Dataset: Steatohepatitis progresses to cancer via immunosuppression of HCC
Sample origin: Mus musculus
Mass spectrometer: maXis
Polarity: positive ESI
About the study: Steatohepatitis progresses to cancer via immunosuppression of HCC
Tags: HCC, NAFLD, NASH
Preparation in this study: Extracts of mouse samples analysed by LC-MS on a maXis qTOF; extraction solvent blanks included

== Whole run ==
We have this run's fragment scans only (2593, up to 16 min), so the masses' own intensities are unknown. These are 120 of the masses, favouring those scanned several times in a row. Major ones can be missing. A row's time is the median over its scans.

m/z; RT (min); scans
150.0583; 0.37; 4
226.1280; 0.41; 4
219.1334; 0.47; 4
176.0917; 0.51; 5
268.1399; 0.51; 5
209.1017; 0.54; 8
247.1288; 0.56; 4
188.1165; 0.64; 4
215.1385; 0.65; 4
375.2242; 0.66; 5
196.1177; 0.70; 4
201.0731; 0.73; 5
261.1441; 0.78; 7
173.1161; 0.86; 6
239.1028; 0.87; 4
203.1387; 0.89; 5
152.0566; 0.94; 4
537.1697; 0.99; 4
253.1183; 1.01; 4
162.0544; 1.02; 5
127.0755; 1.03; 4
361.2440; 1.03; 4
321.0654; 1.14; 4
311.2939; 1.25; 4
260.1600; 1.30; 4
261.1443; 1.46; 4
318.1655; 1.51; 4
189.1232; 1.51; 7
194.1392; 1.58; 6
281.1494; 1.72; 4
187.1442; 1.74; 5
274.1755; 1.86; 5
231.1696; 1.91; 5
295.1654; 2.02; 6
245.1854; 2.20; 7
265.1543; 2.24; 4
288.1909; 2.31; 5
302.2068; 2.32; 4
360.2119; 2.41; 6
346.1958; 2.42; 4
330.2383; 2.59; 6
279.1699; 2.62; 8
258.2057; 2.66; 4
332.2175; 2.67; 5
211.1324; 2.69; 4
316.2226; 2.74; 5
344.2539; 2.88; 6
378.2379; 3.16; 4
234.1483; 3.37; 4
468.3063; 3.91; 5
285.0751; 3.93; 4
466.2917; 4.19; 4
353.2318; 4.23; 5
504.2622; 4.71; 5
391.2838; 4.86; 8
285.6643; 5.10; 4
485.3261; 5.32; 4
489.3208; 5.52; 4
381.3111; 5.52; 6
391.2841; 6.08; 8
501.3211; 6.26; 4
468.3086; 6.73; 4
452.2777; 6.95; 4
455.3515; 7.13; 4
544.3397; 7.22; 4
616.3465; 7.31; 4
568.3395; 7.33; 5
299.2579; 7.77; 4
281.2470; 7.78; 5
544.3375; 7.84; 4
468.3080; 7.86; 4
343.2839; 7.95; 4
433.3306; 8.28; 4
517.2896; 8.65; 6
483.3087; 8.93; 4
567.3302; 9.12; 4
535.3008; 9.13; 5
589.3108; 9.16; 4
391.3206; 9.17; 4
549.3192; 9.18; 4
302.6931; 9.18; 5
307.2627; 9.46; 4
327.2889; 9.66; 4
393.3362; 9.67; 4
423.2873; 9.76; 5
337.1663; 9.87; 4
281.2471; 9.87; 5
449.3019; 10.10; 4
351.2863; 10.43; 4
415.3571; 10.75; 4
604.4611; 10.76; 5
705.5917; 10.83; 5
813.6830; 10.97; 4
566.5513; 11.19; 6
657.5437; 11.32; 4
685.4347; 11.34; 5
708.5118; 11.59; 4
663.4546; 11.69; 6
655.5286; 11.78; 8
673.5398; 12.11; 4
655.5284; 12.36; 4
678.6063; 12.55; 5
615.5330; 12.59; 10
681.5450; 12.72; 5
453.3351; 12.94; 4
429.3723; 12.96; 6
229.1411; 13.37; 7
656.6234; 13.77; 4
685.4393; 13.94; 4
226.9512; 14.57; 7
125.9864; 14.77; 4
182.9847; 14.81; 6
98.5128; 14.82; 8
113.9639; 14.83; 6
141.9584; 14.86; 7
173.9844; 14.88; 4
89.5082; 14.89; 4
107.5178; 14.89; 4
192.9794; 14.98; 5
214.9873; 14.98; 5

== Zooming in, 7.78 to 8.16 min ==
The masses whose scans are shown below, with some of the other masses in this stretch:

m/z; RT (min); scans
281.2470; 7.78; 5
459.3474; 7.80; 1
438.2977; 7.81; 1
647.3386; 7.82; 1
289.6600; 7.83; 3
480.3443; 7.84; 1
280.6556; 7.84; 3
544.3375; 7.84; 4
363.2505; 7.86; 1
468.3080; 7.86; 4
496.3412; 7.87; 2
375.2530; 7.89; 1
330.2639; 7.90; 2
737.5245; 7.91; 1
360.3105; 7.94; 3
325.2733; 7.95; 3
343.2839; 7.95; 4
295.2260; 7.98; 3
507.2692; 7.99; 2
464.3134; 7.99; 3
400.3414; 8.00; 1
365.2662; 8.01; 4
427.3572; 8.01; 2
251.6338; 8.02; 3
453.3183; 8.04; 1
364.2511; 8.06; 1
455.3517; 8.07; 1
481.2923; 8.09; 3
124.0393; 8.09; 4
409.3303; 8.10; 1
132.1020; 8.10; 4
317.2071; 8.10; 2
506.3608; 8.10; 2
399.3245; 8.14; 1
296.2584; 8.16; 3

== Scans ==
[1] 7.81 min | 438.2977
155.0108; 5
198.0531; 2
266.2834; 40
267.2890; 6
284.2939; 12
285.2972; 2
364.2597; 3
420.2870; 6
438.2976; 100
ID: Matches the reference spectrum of LPE O-16:1: C21H44NO6P, ion [M+H]+.
Fragment ions: 155.0108: C3H8O5P+ | 198.0531: C5H13NO5P+ | 266.2834: C18H36N+ | 284.2939: C18H38NO+ | 364.2597: C18H39NO4P+ | 420.2870: C21H43NO5P+ | 438.2976: C21H45NO6P+ (precursor)

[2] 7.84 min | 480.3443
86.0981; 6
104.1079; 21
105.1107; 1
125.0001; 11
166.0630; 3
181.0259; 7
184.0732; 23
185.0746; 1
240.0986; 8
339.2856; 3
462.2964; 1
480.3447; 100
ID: Ion C24H51NO6P+, likely [M+H]+ of C24H50NO6P; structure open. (p = 0.99).
Fragment ions: 104.1079: C5H14NO+ | 125.0001: C2H6O4P+ | 166.0630: C5H13NO3P+ | 181.0259: C5H10O5P+ | 184.0732: C5H15NO4P+ | 240.0986: C8H19NO5P+ | 480.3447: C24H51NO6P+ (precursor)

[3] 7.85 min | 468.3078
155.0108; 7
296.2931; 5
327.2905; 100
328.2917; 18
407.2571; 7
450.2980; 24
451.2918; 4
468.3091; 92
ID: [M+H]+ of LPE 17:0, C22H46NO7P (rule-based lipid annotation).
Fragment ions: 155.0108: C3H8O5P+ | 327.2905: C20H39O3+ | 407.2571: C20H40O6P+ | 450.2980: C22H45NO6P+ | 468.3091: C22H47NO7P+ (precursor)

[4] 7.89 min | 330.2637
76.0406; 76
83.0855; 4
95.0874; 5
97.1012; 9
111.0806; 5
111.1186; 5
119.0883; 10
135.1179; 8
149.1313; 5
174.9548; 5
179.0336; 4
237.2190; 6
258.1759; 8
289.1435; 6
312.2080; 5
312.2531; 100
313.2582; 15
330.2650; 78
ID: Composition C18H36NO4+; not identified further. This scan alone may not settle the call. (p = 0.97).
Fragment ions: 83.0855: C6H11+ | 97.1012: C7H13+ | 111.0806: C7H11O+ | 312.2531: C18H34NO3+ | 330.2650: C18H36NO4+ (precursor)

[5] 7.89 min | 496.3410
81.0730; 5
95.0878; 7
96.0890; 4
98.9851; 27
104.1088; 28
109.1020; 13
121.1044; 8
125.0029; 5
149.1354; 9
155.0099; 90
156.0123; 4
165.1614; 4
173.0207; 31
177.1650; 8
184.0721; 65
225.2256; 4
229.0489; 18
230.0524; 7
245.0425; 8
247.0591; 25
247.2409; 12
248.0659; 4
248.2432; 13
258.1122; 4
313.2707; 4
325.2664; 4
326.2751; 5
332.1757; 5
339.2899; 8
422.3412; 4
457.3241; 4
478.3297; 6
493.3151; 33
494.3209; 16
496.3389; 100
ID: Composition C24H51NO7P+; not identified further. This scan alone may not settle the call. (p = 0.97).
Fragment ions: 98.9851: H4O4P+ | 109.1020: C8H13+ | 155.0099: C3H8O5P+ | 173.0207: C3H10O6P+ | 247.2409: C18H31+ | 339.2899: C21H39O3+ | 478.3297: C24H49NO6P+ | 496.3389: C24H51NO7P+ (precursor)

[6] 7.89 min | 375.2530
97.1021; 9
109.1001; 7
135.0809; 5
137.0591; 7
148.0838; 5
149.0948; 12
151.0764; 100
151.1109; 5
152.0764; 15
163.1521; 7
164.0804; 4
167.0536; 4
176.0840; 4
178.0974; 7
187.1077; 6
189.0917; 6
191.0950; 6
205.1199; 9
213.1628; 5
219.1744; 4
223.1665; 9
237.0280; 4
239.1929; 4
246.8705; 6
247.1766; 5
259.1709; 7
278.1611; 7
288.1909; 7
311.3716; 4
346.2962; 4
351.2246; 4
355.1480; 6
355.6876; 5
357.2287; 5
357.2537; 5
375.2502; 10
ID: Tentative composition C23H35O4+.

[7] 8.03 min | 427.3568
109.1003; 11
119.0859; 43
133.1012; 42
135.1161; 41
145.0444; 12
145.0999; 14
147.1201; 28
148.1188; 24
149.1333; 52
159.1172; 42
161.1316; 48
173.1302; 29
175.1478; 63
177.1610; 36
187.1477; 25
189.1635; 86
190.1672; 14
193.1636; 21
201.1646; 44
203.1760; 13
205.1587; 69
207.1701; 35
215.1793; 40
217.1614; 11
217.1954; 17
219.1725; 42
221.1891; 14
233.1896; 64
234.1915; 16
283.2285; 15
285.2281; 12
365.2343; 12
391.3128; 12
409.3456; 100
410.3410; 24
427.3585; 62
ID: Composition C29H47O2+; not identified further. (p = 1.00).
Fragment ions: 109.1003: C8H13+ | 119.0859: C9H11+ | 133.1012: C10H13+ | 135.1161: C10H15+ | 149.1333: C11H17+ | 159.1172: C12H15+ | 161.1316: C12H17+ | 175.1478: C13H19+ | 187.1477: C14H19+ | 189.1635: C14H21+ | 201.1646: C15H21+ | 205.1587: C14H21O+ | 215.1793: C16H23+ | 217.1954: C16H25+ | 221.1891: C15H25O+ | 233.1896: C16H25O+ | 409.3456: C29H45O+ | 427.3585: C29H47O2+ (precursor)

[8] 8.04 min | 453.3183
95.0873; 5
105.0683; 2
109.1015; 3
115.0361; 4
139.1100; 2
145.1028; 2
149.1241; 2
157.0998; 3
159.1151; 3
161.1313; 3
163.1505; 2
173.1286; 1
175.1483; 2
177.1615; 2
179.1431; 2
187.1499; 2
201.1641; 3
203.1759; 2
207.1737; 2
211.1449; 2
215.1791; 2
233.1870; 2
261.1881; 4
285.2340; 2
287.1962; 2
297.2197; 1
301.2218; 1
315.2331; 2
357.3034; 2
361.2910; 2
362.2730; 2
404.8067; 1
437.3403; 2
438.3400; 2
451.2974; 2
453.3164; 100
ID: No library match. No confident formula. Small ions: 173.1286 C8H17N2O2+, 109.1015 C8H13+.

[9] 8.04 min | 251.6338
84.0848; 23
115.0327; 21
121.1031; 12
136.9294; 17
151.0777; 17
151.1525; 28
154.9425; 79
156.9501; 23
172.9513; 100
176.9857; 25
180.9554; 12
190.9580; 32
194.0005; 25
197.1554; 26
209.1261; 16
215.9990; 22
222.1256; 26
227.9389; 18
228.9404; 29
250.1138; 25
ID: Likely inorganic or metal-containing ion. This scan alone may not settle the call. (p = 0.64)

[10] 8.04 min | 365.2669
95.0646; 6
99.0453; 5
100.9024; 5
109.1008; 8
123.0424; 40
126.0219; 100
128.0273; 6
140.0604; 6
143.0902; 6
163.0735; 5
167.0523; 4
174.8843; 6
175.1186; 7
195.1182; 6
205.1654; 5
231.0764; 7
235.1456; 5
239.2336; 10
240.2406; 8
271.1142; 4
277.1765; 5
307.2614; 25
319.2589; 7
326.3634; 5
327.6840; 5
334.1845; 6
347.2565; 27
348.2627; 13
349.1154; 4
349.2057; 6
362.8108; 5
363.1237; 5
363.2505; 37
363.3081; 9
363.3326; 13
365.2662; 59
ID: Tentative composition C20H38NaO4+. Another ion of the same compound would help confirm this.

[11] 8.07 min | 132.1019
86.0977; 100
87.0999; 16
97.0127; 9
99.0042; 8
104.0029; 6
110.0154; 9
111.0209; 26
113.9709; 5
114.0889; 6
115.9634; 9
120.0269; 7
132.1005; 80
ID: Composition C6H14NO2+; not identified further. This scan alone may not settle the call.

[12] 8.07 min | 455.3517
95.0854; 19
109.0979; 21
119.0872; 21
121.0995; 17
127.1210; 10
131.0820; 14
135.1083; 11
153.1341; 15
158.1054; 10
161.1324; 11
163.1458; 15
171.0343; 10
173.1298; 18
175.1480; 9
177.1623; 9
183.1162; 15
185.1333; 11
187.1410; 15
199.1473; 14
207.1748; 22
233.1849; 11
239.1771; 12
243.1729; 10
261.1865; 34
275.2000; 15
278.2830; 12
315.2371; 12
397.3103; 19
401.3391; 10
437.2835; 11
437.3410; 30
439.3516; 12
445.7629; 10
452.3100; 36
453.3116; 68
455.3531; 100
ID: Composition C30H47O3+; not identified further.

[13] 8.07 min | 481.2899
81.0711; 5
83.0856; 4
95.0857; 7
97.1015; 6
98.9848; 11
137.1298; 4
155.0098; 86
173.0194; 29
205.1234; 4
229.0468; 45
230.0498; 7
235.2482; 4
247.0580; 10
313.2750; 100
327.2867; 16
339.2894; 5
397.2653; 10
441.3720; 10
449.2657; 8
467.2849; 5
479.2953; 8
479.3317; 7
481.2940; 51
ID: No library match. No confident formula. Small ions: 97.1015 C7H13+, 95.0857 C7H11+.

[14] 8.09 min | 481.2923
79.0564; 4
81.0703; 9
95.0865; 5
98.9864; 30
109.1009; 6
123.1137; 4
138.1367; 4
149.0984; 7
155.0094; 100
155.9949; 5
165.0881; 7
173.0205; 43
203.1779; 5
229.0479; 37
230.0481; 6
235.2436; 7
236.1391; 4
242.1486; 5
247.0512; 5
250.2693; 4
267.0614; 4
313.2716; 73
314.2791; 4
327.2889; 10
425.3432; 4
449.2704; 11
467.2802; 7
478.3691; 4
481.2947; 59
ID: Tentative composition C23H46O8P+. Another ion of the same compound would help confirm this. (p = 0.80).
Fragment ions: 81.0703: C6H9+ | 109.1009: C8H13+ | 155.0094: C3H8O5P+ | 173.0205: C3H10O6P+ | 229.0479: C6H14O7P+ | 267.0614: C9H16O7P+ | 327.2889: C20H39O3+ | 481.2947: C23H46O8P+ (precursor)

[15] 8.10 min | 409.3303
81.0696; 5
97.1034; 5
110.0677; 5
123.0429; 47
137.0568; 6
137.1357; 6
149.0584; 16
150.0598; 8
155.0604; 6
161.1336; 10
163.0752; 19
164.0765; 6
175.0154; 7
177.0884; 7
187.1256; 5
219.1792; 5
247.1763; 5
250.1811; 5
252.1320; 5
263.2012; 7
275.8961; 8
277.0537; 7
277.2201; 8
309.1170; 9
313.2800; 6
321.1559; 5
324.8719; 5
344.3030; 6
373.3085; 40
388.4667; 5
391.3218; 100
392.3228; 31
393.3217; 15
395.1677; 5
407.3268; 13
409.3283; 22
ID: Ion C25H45O4+, likely [M+H]+ of C25H44O4; structure open. (p = 0.80).
Fragment ions: 81.0696: C6H9+ | 163.0752: C10H11O2+ | 263.2012: C17H27O2+ | 373.3085: C25H41O2+ | 391.3218: C25H43O3+ | 409.3283: C25H45O4+ (precursor)

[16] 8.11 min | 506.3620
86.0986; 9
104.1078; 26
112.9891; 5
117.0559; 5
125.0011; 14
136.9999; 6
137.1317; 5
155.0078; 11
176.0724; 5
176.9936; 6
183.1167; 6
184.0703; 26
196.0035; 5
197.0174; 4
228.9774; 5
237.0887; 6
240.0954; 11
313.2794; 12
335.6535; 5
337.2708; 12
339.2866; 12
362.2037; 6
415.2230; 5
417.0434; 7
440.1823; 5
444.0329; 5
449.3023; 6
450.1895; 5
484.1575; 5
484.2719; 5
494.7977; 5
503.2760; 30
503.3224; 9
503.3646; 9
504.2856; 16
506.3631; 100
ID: Composition C26H53NO6P+; not identified further. This scan alone may not settle the call.

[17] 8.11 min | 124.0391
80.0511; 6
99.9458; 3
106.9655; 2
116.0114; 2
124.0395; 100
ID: Tentative composition C6H6NO2+.

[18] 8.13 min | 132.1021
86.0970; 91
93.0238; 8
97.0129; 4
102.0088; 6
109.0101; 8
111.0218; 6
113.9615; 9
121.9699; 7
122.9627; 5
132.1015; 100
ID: Ion C6H14NO2+, likely [M+H]+ of C6H13NO2; structure open. This scan alone may not settle the call. (p = 0.91).
Fragment ions: 86.0970: C5H12N+ | 132.1015: C6H14NO2+ (precursor)
Possible structures for C6H13NO2 [M+H]+ (probability): Isoleucine, CCC(C)C(N)C(=O)O 0.18 | Leucine, CC(C)CC(N)C(=O)O 0.05 | not listed 0.77

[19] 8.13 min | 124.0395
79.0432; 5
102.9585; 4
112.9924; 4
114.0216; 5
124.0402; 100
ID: Tentative composition C6H6NO2+.

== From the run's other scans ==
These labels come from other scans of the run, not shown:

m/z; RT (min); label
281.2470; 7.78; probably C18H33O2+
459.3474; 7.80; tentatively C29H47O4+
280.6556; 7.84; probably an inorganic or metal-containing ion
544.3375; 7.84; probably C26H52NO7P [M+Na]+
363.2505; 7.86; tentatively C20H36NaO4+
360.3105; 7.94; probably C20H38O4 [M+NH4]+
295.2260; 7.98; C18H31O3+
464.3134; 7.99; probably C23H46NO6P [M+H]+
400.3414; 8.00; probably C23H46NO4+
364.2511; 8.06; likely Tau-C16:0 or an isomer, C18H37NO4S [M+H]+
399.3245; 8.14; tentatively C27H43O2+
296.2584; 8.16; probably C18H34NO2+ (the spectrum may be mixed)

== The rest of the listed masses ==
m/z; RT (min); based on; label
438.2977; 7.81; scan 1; putatively LPE O-16:1, C21H44NO6P [M+H]+
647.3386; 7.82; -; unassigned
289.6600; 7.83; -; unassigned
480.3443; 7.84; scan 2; probably C24H50NO6P [M+H]+
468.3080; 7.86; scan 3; LPE 17:0, C22H46NO7P [M+H]+
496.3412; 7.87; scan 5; probably C24H51NO7P+
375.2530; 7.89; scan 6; tentatively C23H35O4+
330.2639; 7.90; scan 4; probably C18H36NO4+
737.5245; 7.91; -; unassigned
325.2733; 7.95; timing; probably [M+H-H2O]+ of the molecule that gives 360.3105 (C20H38O4)
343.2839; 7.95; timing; probably [M+H]+ of the molecule that gives 360.3105 (C20H38O4)
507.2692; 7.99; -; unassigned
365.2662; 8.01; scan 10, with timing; probably [M+Na]+ of the molecule that gives 360.3105 (C20H38O4)
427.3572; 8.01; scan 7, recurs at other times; C29H47O2+ (perhaps background, or a peak's tail)
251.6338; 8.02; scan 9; probably an inorganic or metal-containing ion
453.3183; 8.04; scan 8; unassigned
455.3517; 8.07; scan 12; probably C30H47O3+
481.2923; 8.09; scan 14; tentatively C23H46O8P+
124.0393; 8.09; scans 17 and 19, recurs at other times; tentatively C6H6NO2+ (perhaps background, or a peak's tail)
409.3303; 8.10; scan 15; probably C25H44O4 [M+H]+
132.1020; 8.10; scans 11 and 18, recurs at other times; probably C6H13NO2 [M+H]+ (perhaps background, or a peak's tail)
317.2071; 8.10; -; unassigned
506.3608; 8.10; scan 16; probably C26H53NO6P+

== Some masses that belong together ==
- At 7.94 min, 4 masses probably come from one molecule, C20H38O4: 360.3105 [M+NH4]+, 343.2839 [M+H]+, 365.2662 [M+Na]+ and 325.2733 [M+H-H2O]+.